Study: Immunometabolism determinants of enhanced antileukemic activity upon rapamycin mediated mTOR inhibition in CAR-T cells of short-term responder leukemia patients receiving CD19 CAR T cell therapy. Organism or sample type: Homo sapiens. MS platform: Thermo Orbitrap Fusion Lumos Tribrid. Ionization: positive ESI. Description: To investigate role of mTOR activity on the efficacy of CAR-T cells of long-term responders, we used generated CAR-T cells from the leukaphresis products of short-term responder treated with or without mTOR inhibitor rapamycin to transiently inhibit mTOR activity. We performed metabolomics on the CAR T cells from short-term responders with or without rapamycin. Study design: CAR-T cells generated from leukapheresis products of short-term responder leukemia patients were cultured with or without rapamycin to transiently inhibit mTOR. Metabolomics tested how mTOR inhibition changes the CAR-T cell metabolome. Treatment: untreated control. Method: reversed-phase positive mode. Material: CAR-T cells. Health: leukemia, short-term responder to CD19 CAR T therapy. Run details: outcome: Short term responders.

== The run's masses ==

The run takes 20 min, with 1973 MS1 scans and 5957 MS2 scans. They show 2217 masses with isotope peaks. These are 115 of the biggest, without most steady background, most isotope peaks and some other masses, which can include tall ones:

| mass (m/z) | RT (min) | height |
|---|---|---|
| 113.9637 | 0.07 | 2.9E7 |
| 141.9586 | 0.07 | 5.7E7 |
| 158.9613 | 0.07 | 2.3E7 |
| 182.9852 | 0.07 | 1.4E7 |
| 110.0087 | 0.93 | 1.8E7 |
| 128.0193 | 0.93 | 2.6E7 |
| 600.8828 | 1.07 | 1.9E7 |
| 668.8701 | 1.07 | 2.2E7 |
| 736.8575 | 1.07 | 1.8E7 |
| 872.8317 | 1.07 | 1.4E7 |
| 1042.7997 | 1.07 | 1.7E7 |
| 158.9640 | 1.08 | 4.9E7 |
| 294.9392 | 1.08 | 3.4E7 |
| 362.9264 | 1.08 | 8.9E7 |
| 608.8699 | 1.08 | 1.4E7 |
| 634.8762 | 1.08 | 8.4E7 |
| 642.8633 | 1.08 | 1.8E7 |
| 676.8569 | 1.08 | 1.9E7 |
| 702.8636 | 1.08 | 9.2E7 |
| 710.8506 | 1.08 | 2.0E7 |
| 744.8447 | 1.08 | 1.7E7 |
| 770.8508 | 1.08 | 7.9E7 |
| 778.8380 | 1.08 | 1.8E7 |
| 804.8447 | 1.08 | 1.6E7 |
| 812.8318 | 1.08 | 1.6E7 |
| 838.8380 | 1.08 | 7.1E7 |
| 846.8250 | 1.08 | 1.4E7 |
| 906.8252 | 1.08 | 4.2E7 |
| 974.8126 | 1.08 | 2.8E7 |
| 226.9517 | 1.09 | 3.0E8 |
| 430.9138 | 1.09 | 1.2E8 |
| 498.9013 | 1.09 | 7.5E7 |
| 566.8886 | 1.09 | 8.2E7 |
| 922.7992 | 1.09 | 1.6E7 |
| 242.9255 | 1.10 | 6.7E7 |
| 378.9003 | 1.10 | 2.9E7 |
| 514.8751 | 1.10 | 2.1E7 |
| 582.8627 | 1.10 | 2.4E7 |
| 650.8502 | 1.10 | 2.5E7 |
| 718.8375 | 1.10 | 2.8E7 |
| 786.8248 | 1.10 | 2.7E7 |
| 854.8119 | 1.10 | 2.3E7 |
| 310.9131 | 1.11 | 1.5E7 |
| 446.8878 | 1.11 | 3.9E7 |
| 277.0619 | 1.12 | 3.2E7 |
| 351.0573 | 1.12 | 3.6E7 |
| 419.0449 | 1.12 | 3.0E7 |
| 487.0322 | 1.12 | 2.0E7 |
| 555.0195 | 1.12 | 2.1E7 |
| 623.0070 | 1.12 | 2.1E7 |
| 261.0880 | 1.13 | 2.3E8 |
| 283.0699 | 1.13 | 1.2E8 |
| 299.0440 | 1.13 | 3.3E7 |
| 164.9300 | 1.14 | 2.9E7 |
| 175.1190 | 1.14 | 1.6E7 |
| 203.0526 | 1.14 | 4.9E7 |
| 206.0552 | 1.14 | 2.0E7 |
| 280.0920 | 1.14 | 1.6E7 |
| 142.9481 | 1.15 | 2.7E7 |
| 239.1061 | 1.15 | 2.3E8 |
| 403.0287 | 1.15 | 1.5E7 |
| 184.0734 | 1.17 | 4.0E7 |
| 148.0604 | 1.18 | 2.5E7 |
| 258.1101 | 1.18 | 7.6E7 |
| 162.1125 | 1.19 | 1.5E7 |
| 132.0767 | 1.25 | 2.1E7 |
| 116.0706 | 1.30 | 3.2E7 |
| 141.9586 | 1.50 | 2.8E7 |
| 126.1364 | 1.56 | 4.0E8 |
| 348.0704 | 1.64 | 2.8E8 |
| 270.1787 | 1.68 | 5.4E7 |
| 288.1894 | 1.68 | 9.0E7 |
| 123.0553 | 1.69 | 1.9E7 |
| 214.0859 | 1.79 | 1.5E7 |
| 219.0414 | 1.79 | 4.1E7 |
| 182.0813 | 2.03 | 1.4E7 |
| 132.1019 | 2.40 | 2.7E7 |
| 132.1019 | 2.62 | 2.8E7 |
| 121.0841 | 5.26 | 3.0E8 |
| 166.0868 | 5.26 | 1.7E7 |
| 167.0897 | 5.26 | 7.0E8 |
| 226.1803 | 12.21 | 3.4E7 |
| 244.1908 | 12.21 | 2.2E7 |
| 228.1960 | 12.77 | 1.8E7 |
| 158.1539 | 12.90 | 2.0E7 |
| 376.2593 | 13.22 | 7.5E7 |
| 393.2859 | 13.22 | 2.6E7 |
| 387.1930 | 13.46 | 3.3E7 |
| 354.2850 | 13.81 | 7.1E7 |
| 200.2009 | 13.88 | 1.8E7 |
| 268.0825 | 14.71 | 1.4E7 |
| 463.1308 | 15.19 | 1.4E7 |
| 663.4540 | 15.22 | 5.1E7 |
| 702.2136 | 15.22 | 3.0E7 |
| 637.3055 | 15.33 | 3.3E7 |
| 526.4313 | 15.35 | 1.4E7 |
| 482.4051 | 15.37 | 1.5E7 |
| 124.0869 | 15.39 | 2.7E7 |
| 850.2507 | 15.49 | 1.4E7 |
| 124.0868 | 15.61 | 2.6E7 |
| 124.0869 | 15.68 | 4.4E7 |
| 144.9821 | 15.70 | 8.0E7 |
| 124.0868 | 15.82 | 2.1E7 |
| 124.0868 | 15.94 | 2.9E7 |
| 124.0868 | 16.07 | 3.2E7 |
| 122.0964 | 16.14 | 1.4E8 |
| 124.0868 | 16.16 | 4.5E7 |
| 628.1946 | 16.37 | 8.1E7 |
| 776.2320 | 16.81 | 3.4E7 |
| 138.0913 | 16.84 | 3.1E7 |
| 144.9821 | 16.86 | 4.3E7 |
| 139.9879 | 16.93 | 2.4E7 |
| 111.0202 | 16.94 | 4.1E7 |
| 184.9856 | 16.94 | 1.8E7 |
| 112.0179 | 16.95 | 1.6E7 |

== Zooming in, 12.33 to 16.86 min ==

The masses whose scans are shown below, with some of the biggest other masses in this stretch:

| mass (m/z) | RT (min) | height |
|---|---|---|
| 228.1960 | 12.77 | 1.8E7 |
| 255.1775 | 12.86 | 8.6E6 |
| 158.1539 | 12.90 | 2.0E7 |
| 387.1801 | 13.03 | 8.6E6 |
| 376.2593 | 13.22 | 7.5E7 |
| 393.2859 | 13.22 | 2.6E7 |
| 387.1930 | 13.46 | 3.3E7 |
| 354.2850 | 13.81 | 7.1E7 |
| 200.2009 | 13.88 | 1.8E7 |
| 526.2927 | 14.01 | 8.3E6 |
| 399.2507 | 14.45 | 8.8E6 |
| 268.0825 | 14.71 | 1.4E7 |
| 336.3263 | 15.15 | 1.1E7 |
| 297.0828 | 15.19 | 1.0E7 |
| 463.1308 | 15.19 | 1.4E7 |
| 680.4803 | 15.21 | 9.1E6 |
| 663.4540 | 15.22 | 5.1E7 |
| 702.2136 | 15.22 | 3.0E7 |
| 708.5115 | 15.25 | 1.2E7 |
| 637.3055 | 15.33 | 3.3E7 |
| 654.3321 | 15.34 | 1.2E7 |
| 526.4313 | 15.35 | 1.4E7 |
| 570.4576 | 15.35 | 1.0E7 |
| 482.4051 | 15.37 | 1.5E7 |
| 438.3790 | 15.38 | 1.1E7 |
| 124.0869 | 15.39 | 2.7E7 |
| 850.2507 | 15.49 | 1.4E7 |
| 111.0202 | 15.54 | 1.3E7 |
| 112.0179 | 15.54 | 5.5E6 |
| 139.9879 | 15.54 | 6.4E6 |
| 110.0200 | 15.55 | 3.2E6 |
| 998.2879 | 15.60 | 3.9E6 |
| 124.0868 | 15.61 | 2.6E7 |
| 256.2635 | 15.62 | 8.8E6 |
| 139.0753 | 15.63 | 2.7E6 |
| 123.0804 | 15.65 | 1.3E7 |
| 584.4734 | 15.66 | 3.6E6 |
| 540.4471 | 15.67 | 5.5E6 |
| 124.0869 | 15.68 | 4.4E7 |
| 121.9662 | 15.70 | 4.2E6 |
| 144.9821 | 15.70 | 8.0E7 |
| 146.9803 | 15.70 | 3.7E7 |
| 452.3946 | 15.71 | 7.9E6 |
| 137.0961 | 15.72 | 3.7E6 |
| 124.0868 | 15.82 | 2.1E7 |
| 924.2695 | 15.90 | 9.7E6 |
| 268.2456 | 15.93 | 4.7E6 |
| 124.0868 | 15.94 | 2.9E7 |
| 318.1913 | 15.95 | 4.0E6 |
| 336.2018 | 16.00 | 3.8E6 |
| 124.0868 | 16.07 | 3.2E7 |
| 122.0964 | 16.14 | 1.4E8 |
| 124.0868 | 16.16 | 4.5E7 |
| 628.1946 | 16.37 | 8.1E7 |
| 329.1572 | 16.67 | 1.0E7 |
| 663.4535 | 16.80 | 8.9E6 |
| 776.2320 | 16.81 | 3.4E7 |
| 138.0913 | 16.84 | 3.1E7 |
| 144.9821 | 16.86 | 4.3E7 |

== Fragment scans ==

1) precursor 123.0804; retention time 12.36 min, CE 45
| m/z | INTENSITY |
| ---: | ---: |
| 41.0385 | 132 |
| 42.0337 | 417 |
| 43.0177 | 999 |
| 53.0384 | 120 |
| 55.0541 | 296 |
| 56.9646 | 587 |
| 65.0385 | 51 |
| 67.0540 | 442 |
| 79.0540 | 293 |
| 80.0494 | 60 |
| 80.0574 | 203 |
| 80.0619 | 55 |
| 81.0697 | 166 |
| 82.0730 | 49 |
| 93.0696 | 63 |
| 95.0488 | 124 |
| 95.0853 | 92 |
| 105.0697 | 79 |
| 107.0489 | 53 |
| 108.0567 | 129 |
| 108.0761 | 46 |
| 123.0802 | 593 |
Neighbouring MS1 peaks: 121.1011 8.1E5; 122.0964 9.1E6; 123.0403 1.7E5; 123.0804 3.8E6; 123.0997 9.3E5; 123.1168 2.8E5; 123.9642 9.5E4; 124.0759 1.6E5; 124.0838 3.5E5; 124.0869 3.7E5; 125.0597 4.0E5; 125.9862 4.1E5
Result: Likely formula C8H10O ([M+H]+, ion C8H11O+). (p = 0.75).
Fragment ions: 41.0385 = C3H5+ (loss of C5H6O) | 43.0177 = C2H3O+ (loss of C6H8) | 53.0384 = C4H5+ (loss of C4H6O) | 55.0541 = C4H7+ (loss of C4H4O) | 65.0385 = C5H5+ (loss of C3H6O) | 67.0540 = C5H7+ (loss of C3H4O) | 79.0540 = C6H7+ (loss of C2H4O) | 81.0697 = C6H9+ (loss of C2H2O) | 93.0696 = C7H9+ (loss of CH2O) | 95.0488 = C6H7O+ (loss of C2H4) | 95.0853 = C7H11+ (loss of CO) | 105.0697 = C8H9+ (loss of H2O) | 107.0489 = C7H7O+ (loss of CH4) | 108.0567 = C7H8O+• | 123.0802 = precursor

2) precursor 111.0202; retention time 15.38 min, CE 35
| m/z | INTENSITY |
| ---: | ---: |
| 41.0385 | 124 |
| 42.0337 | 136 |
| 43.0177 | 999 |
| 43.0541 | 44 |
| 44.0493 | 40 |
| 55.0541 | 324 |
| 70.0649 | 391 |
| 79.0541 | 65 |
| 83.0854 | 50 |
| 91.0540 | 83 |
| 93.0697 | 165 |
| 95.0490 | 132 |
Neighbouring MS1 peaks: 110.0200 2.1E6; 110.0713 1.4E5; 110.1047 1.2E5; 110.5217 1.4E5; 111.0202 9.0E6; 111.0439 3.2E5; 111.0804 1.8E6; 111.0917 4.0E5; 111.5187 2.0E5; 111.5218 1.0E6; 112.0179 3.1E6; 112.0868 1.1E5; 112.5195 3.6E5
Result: Fragments with one fitting formula: 43.0177 C2H3O+. Formula: undetermined. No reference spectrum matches.

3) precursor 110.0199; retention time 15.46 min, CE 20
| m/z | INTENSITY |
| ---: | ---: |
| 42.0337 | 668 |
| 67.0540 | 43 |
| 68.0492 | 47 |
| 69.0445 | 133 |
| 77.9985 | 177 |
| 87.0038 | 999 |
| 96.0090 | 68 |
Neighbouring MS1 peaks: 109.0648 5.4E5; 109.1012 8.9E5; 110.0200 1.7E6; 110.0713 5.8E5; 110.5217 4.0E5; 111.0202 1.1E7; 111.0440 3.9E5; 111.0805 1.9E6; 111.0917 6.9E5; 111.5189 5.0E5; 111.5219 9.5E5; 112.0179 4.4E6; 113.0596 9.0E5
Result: Fragments with one fitting formula: 42.0337 C2H4N+. Formula: undetermined. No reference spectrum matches.

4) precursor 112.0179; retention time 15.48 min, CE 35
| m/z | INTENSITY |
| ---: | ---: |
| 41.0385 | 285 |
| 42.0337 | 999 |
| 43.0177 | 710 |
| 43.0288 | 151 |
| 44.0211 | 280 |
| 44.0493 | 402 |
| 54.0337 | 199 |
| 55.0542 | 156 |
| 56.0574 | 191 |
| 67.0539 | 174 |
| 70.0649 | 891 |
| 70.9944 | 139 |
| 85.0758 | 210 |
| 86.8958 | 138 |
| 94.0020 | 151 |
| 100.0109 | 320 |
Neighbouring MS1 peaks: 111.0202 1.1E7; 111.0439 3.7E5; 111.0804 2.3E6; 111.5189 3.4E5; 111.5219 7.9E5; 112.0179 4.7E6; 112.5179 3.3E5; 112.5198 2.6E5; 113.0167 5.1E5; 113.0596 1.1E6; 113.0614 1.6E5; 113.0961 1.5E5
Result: Formula: undetermined. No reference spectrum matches.

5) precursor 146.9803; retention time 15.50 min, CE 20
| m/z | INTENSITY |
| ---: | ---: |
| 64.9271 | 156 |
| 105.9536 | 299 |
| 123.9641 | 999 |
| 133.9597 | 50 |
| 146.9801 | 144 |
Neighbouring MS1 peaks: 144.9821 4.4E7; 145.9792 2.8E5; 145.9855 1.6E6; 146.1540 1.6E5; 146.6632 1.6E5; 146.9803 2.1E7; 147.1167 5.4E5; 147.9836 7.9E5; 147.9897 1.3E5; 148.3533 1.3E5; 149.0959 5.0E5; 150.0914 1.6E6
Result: Probably not a sample metabolite as such: magnesium adduct ion, MgC2H4N2O2Cl+. (p = 0.69)

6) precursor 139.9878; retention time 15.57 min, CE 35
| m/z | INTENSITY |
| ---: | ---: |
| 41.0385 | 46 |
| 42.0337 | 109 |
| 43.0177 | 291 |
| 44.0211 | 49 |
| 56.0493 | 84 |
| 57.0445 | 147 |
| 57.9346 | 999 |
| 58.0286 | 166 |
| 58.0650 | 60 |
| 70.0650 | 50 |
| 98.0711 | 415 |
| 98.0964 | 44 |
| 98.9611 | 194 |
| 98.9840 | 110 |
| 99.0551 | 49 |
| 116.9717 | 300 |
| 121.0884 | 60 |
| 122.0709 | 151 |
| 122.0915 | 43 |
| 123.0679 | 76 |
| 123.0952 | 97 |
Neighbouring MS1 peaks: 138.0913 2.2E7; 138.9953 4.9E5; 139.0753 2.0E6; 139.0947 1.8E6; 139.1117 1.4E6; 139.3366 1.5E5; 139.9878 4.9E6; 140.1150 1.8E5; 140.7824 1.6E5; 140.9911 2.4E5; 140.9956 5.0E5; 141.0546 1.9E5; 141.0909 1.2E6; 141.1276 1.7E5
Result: Reads as inorganic or metal-containing ion. This scan alone may not settle the call. (p = 0.78)

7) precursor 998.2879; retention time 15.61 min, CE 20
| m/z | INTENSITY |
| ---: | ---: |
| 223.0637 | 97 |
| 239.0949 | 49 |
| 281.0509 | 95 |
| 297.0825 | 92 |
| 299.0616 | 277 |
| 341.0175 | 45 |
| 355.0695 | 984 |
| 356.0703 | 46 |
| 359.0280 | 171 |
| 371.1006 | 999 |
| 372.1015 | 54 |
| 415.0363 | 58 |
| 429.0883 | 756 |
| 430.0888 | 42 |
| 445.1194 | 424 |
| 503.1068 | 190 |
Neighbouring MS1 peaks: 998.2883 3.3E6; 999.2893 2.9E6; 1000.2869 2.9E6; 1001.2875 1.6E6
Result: Reads as siloxane background ion. (p = 0.95)

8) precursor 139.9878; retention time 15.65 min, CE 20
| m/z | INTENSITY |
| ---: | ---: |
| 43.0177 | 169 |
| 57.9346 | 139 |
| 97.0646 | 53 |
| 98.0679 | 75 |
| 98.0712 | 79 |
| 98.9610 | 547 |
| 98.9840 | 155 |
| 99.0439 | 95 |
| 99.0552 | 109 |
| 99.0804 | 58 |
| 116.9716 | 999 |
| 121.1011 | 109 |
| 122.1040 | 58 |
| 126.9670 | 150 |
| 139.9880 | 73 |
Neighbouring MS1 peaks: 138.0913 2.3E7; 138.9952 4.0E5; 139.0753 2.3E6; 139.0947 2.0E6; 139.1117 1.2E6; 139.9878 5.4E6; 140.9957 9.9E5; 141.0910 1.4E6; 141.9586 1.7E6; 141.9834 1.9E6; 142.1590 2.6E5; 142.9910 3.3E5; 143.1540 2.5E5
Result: Reads as inorganic or metal-containing ion. (p = 0.80)

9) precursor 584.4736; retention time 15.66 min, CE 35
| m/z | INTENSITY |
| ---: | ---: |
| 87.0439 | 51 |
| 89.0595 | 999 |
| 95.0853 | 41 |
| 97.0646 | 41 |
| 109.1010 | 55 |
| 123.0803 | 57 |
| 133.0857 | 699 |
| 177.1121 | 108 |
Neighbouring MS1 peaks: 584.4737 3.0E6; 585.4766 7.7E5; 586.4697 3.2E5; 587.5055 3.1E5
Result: Tentatively CCCCCCCCCCCCCCOCCOCCOCCOCCOCCOCCOCCOCCO or a related isomer (C30H62O9, [M+NH4]+). (p = 0.57). Likely class: Organooxygen compounds.
Fragment ions: 87.0439 = C4H7O2+ | 89.0595 = C4H9O2+ | 95.0853 = C7H11+ | 97.0646 = C6H9O+ | 109.1010 = C8H13+ | 123.0803 = C8H11O+ | 133.0857 = C6H13O3+ | 177.1121 = C8H17O4+

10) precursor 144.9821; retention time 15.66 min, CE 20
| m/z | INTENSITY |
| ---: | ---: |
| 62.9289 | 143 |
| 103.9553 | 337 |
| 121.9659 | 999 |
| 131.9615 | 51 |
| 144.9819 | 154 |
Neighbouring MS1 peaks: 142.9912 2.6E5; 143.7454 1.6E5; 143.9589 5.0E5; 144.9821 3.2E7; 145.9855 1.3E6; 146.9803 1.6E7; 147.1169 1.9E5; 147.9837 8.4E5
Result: Reads as inorganic or metal-containing ion. (p = 0.80)

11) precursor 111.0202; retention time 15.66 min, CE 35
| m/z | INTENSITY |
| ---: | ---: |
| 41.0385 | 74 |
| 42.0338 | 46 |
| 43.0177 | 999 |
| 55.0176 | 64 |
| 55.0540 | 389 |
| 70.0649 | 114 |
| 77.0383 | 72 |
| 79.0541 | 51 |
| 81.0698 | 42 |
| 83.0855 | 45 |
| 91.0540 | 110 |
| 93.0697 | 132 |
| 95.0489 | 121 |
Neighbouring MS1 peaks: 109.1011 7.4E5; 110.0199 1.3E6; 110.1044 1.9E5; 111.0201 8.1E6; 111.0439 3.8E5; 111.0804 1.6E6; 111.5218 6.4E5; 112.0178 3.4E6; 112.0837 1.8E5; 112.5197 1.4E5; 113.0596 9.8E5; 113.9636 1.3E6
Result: Fragments with one fitting formula: 55.0176 C3H3O+, 43.0177 C2H3O+. Formula: undetermined. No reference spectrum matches.

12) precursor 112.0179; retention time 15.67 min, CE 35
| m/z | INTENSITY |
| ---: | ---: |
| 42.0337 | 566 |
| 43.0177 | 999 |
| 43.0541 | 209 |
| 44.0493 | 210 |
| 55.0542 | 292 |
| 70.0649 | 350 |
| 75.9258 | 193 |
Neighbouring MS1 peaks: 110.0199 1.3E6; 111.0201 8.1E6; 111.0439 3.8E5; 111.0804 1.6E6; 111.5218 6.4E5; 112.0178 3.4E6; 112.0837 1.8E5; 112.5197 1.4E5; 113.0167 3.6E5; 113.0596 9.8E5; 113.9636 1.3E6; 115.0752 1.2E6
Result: Formula: undetermined. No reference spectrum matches.

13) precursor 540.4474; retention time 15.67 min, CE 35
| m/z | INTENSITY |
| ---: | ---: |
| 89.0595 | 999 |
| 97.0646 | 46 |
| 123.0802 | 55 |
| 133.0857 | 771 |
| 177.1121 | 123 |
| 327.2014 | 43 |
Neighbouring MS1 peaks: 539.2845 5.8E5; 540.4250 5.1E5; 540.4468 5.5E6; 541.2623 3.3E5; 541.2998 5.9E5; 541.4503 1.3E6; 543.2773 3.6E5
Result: Tentatively CCCCCCCCCCCCCCOCCOCCOCCOCCOCCOCCOCCO or a related isomer (C28H58O8, [M+NH4]+). (p = 0.57). Likely class: Organooxygen compounds.
Fragment ions: 97.0646 = C6H9O+ | 123.0802 = C8H11O+ | 327.2014 = C14H31O8+

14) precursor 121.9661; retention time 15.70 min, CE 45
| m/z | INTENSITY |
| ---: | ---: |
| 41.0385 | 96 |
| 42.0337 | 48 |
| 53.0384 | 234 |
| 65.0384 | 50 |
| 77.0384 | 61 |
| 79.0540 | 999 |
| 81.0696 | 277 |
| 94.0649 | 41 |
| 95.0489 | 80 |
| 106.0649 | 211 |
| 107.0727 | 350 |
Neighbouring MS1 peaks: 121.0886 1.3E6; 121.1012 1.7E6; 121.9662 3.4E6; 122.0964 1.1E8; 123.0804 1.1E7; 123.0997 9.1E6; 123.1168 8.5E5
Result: Formula: undetermined. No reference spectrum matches. The spectrum may be mixed.

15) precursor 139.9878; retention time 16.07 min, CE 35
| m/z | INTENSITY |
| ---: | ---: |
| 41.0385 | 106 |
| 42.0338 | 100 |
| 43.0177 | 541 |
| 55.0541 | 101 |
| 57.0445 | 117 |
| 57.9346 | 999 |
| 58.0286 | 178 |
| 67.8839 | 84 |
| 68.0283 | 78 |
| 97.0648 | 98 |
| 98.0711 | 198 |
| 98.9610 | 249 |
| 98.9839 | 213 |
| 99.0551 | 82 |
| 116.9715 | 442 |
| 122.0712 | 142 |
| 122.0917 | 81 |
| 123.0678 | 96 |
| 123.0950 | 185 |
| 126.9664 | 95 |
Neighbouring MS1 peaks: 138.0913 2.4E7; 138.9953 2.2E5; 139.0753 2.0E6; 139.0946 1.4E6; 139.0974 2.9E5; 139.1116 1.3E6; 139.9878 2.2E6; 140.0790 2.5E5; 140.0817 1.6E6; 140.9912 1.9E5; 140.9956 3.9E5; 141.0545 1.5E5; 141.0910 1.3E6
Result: Reads as inorganic or metal-containing ion. This scan alone may not settle the call. (p = 0.78)

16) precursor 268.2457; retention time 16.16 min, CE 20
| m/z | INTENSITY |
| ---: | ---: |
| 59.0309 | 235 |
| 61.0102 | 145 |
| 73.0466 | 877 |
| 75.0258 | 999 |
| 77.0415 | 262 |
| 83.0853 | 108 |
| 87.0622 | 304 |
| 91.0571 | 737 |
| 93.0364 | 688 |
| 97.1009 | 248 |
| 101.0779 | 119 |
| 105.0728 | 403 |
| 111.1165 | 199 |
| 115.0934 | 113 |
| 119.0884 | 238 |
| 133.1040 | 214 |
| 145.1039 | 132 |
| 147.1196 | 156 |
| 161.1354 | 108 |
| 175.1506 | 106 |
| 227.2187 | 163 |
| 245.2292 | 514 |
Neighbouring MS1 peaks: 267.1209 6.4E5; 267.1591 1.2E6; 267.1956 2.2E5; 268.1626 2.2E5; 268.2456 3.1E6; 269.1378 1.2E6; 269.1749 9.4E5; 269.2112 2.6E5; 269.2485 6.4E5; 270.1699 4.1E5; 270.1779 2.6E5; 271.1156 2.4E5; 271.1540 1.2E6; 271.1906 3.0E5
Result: Formula: undetermined. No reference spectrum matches.

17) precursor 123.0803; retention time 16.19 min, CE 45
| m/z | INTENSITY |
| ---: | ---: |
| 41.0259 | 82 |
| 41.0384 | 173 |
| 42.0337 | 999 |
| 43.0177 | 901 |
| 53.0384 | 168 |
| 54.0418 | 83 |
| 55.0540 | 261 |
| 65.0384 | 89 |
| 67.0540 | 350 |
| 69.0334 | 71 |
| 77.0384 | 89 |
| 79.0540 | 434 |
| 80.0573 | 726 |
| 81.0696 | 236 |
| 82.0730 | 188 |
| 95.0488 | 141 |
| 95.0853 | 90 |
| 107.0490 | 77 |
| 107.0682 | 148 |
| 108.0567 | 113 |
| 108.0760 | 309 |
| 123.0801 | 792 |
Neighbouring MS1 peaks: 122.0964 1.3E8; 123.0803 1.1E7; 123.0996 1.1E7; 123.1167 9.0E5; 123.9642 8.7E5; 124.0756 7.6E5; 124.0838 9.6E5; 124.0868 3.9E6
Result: Composition C8H11O+; not identified further. (p = 1.00) The spectrum may be mixed.
Fragment ions: 41.0384 = C3H5+ (loss of C5H6O) | 43.0177 = C2H3O+ (loss of C6H8) | 53.0384 = C4H5+ (loss of C4H6O) | 55.0540 = C4H7+ (loss of C4H4O) | 65.0384 = C5H5+ (loss of C3H6O) | 67.0540 = C5H7+ (loss of C3H4O) | 69.0334 = C4H5O+ (loss of C4H6) | 77.0384 = C6H5+ (loss of C2H6O) | 79.0540 = C6H7+ (loss of C2H4O) | 81.0696 = C6H9+ (loss of C2H2O) | 95.0488 = C6H7O+ (loss of C2H4) | 95.0853 = C7H11+ (loss of CO) | 107.0490 = C7H7O+ (loss of CH4) | 108.0567 = C7H8O+• | 123.0801 = precursor

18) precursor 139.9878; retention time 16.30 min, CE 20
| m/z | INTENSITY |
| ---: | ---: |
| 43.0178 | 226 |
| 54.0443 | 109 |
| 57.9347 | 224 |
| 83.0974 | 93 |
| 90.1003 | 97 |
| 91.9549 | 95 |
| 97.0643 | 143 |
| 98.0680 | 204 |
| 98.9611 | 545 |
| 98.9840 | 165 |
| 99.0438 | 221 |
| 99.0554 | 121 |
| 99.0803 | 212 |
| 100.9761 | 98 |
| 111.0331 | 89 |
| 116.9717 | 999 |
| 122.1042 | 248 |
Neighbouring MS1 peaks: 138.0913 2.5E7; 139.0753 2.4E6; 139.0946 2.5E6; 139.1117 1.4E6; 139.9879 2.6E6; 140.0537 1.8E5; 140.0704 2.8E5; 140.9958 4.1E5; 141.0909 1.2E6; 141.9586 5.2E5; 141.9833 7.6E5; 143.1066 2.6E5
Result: Reads as inorganic or metal-containing ion. (p = 0.80)

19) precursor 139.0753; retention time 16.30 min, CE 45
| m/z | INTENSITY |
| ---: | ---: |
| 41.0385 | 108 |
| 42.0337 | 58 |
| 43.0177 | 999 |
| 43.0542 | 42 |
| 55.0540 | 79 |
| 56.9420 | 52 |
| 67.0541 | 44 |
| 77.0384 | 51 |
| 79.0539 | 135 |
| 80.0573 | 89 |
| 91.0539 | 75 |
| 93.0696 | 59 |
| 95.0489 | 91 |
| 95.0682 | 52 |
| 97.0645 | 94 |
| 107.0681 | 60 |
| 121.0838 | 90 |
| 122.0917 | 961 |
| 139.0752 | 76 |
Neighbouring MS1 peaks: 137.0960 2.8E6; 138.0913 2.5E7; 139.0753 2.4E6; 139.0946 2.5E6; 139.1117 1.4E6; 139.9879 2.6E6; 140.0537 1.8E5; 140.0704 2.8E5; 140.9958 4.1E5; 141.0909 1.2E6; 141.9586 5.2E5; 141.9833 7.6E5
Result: Likely formula C8H10O2 ([M+H]+, ion C8H11O2+). (p = 0.73) The spectrum may be mixed.
Fragment ions: 41.0385 = C3H5+ (loss of C5H6O2) | 43.0177 = C2H3O+ (loss of C6H8O) | 43.0542 = C3H7+ (loss of C5H4O2) | 55.0540 = C4H7+ (loss of C4H4O2) | 67.0541 = C5H7+ (loss of C3H4O2) | 77.0384 = C6H5+ (loss of C2H6O2) | 79.0539 = C6H7+ (loss of C2H4O2) | 91.0539 = C7H7+ (loss of CH4O2) | 93.0696 = C7H9+ (loss of CH2O2) | 95.0489 = C6H7O+ (loss of C2H4O) | 97.0645 = C6H9O+ (loss of C2H2O) | 139.0752 = precursor
Possible structures for C8H10O2 [M+H]+ (probability): 2-Acetyl-3,5-dimethylfuran, CC(=O)c1oc(C)cc1C, p=0.06 | 3-Acetyl-2,5-dimethylfuran, CC(=O)c1cc(C)oc1C, p=0.03 | 1-(4,5-dimethylfuran-2-yl)ethanone, CC(=O)c1cc(C)c(C)o1, p=0.03 | something else, p=0.88

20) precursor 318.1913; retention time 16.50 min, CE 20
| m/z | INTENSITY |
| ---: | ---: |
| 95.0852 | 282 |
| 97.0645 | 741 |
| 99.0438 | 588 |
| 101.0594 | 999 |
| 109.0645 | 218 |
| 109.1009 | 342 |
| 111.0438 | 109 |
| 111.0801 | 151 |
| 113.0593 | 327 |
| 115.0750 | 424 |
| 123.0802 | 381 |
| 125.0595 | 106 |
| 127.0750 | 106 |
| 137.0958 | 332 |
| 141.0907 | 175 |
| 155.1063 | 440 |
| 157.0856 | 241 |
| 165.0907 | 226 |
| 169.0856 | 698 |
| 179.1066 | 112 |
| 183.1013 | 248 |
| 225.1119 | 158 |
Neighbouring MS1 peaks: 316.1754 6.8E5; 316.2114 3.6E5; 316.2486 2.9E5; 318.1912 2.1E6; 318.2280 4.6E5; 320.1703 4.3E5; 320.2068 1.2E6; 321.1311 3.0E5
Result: Likely formula C15H24O6 ([M+NH4]+, ion C15H28NO6+). (p = 0.92).
Fragment ions: 95.0852 = C7H11+ | 97.0645 = C6H9O+ | 99.0438 = C5H7O2+ | 101.0594 = C5H9O2+ | 109.0645 = C7H9O+ | 109.1009 = C8H13+ | 111.0438 = C6H7O2+ | 111.0801 = C7H11O+ | 113.0593 = C6H9O2+ | 115.0750 = C6H11O2+ | 123.0802 = C8H11O+ | 125.0595 = C7H9O2+ | 127.0750 = C7H11O2+ | 137.0958 = C9H13O+ | 141.0907 = C8H13O2+ | 155.1063 = C9H15O2+ | 157.0856 = C8H13O3+ | 165.0907 = C10H13O2+ | 169.0856 = C9H13O3+ | 183.1013 = C10H15O3+ | 225.1119 = C12H17O4+

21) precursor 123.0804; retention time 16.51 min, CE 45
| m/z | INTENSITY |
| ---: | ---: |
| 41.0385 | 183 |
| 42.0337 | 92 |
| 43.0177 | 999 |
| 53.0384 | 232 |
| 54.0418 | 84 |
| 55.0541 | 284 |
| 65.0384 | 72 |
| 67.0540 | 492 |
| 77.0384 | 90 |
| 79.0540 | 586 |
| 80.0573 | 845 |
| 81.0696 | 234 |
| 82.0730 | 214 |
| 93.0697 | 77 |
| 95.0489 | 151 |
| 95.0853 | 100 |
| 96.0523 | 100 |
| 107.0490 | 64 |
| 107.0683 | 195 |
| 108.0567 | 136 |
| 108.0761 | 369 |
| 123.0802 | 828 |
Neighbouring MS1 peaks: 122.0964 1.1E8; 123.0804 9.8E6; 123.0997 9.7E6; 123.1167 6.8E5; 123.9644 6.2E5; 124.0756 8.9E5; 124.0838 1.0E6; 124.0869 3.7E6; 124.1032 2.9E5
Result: Composition C8H11O+; not identified further. (p = 1.00).
Fragment ions: 41.0385 = C3H5+ (loss of C5H6O) | 43.0177 = C2H3O+ (loss of C6H8) | 53.0384 = C4H5+ (loss of C4H6O) | 55.0541 = C4H7+ (loss of C4H4O) | 65.0384 = C5H5+ (loss of C3H6O) | 67.0540 = C5H7+ (loss of C3H4O) | 77.0384 = C6H5+ (loss of C2H6O) | 79.0540 = C6H7+ (loss of C2H4O) | 81.0696 = C6H9+ (loss of C2H2O) | 93.0697 = C7H9+ (loss of CH2O) | 95.0489 = C6H7O+ (loss of C2H4) | 95.0853 = C7H11+ (loss of CO) | 107.0490 = C7H7O+ (loss of CH4) | 108.0567 = C7H8O+• | 123.0802 = precursor

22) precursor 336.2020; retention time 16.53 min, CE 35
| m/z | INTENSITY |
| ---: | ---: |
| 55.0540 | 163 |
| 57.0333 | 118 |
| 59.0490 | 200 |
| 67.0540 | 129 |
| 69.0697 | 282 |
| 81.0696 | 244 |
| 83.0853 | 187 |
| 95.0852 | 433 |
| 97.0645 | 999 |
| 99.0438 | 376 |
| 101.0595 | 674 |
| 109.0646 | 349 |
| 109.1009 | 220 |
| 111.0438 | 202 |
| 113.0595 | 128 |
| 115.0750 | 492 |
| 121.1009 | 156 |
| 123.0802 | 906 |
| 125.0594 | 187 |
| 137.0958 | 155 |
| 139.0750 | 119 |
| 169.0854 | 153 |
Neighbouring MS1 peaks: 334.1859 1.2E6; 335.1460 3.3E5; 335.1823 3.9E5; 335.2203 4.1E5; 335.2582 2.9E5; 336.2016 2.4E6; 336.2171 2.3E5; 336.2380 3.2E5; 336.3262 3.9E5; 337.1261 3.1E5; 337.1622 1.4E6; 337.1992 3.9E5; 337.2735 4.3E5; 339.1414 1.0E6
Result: Likely formula C15H26O7 ([M+NH4]+, ion C15H30NO7+). (p = 0.86).
Fragment ions: 55.0540 = C4H7+ | 57.0333 = C3H5O+ | 59.0490 = C3H7O+ | 67.0540 = C5H7+ | 69.0697 = C5H9+ | 81.0696 = C6H9+ | 83.0853 = C6H11+ | 95.0852 = C7H11+ | 97.0645 = C6H9O+ | 99.0438 = C5H7O2+ | 101.0595 = C5H9O2+ | 109.0646 = C7H9O+ | 109.1009 = C8H13+ | 111.0438 = C6H7O2+ | 113.0595 = C6H9O2+ | 115.0750 = C6H11O2+ | 121.1009 = C9H13+ | 123.0802 = C8H11O+ | 125.0594 = C7H9O2+ | 137.0958 = C9H13O+ | 139.0750 = C8H11O2+ | 169.0854 = C9H13O3+

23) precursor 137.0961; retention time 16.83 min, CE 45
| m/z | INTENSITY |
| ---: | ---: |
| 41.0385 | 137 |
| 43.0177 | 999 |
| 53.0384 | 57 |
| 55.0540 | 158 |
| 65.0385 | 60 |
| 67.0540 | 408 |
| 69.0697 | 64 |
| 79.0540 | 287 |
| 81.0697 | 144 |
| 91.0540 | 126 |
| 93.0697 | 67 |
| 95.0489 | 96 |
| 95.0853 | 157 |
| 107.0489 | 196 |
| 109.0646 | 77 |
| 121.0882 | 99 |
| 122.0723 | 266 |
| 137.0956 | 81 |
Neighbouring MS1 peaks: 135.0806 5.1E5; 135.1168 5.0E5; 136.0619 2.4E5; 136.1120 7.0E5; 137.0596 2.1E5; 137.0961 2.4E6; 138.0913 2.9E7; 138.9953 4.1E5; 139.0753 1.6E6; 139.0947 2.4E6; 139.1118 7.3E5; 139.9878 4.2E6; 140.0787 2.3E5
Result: Likely formula C9H12O ([M+H]+, ion C9H13O+). (p = 0.71).
Fragment ions: 41.0385 = C3H5+ (loss of C6H8O) | 43.0177 = C2H3O+ (loss of C7H10) | 53.0384 = C4H5+ (loss of C5H8O) | 55.0540 = C4H7+ (loss of C5H6O) | 65.0385 = C5H5+ (loss of C4H8O) | 67.0540 = C5H7+ (loss of C4H6O) | 69.0697 = C5H9+ (loss of C4H4O) | 79.0540 = C6H7+ (loss of C3H6O) | 81.0697 = C6H9+ (loss of C3H4O) | 91.0540 = C7H7+ (loss of C2H6O) | 93.0697 = C7H9+ (loss of C2H4O) | 95.0489 = C6H7O+ (loss of C3H6) | 95.0853 = C7H11+ (loss of C2H2O) | 107.0489 = C7H7O+ (loss of C2H6) | 109.0646 = C7H9O+ (loss of C2H4) | 122.0723 = C8H10O+• | 137.0956 = precursor

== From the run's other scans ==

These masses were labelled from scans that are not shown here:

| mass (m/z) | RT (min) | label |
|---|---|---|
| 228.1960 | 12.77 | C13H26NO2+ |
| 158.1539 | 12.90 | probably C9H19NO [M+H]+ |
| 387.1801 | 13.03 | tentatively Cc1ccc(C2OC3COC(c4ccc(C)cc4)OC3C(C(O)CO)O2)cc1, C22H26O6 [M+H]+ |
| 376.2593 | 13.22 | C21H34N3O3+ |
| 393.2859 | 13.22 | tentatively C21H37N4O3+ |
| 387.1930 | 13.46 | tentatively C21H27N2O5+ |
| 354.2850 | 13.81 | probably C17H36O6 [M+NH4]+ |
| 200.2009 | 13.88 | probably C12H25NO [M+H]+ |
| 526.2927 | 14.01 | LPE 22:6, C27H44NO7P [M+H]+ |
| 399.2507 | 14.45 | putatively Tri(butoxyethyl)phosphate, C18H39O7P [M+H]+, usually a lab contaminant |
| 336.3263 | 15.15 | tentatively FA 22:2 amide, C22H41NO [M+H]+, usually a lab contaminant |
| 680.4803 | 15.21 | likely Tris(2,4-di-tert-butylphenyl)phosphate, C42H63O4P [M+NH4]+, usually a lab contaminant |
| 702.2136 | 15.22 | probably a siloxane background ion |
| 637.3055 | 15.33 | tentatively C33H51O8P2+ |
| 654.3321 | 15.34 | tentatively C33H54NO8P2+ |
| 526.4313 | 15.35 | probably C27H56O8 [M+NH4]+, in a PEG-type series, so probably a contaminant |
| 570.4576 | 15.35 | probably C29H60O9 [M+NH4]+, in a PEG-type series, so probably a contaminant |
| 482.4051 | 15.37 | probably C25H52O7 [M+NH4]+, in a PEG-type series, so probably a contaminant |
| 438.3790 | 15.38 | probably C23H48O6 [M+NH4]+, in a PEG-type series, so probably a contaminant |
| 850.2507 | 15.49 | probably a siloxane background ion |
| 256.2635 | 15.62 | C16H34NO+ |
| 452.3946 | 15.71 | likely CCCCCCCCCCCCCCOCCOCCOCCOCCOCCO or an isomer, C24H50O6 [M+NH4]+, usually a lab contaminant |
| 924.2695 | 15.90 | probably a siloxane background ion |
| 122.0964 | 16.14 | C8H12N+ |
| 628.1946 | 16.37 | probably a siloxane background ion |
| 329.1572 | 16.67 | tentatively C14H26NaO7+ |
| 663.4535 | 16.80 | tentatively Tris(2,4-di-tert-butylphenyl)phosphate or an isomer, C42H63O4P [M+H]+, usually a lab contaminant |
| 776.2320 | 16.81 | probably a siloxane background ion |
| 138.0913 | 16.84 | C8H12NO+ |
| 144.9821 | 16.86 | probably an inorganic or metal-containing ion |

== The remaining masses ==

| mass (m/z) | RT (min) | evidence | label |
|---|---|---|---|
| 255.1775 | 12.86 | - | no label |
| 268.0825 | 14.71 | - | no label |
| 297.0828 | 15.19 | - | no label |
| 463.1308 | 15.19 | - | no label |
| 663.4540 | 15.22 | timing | probably [M+H]+ of the molecule that gives 680.4803 (likely Tris(2,4-di-tert-butylphenyl)phosphate), usually a lab contaminant |
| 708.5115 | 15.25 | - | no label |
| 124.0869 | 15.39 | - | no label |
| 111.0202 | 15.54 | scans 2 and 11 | no label |
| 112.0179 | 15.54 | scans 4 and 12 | no label |
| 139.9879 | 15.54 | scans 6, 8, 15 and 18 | probably an inorganic or metal-containing ion |
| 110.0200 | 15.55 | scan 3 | no label |
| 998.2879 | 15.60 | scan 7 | probably a siloxane background ion |
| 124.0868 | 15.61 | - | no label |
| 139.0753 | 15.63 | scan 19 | probably C8H10O2 [M+H]+ (the spectrum may be mixed) |
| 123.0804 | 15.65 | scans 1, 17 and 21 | probably C8H10O [M+H]+ |
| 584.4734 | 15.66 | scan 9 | tentatively CCCCCCCCCCCCCCOCCOCCOCCOCCOCCOCCOCCOCCO or an isomer, C30H62O9 [M+NH4]+, usually a lab contaminant |
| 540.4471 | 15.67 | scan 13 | tentatively CCCCCCCCCCCCCCOCCOCCOCCOCCOCCOCCOCCO or an isomer, C28H58O8 [M+NH4]+, usually a lab contaminant |
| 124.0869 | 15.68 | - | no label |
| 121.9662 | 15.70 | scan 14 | no label |
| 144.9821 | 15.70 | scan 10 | probably an inorganic or metal-containing ion |
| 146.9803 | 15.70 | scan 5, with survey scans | probably an isotope peak of 144.9821 |
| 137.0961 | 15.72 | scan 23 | probably C9H12O [M+H]+ |
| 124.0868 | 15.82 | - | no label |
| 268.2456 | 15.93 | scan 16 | no label |
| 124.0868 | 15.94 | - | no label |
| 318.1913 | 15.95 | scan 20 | probably C15H24O6 [M+NH4]+ |
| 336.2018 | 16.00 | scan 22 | probably C15H26O7 [M+NH4]+ |
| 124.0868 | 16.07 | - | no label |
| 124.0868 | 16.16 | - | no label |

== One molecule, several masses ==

- At 15.21 min, 2 masses probably come from one molecule, likely Tris(2,4-di-tert-butylphenyl)phosphate (C42H63O4P), usually a lab contaminant: 680.4803 [M+NH4]+ and 663.4540 [M+H]+.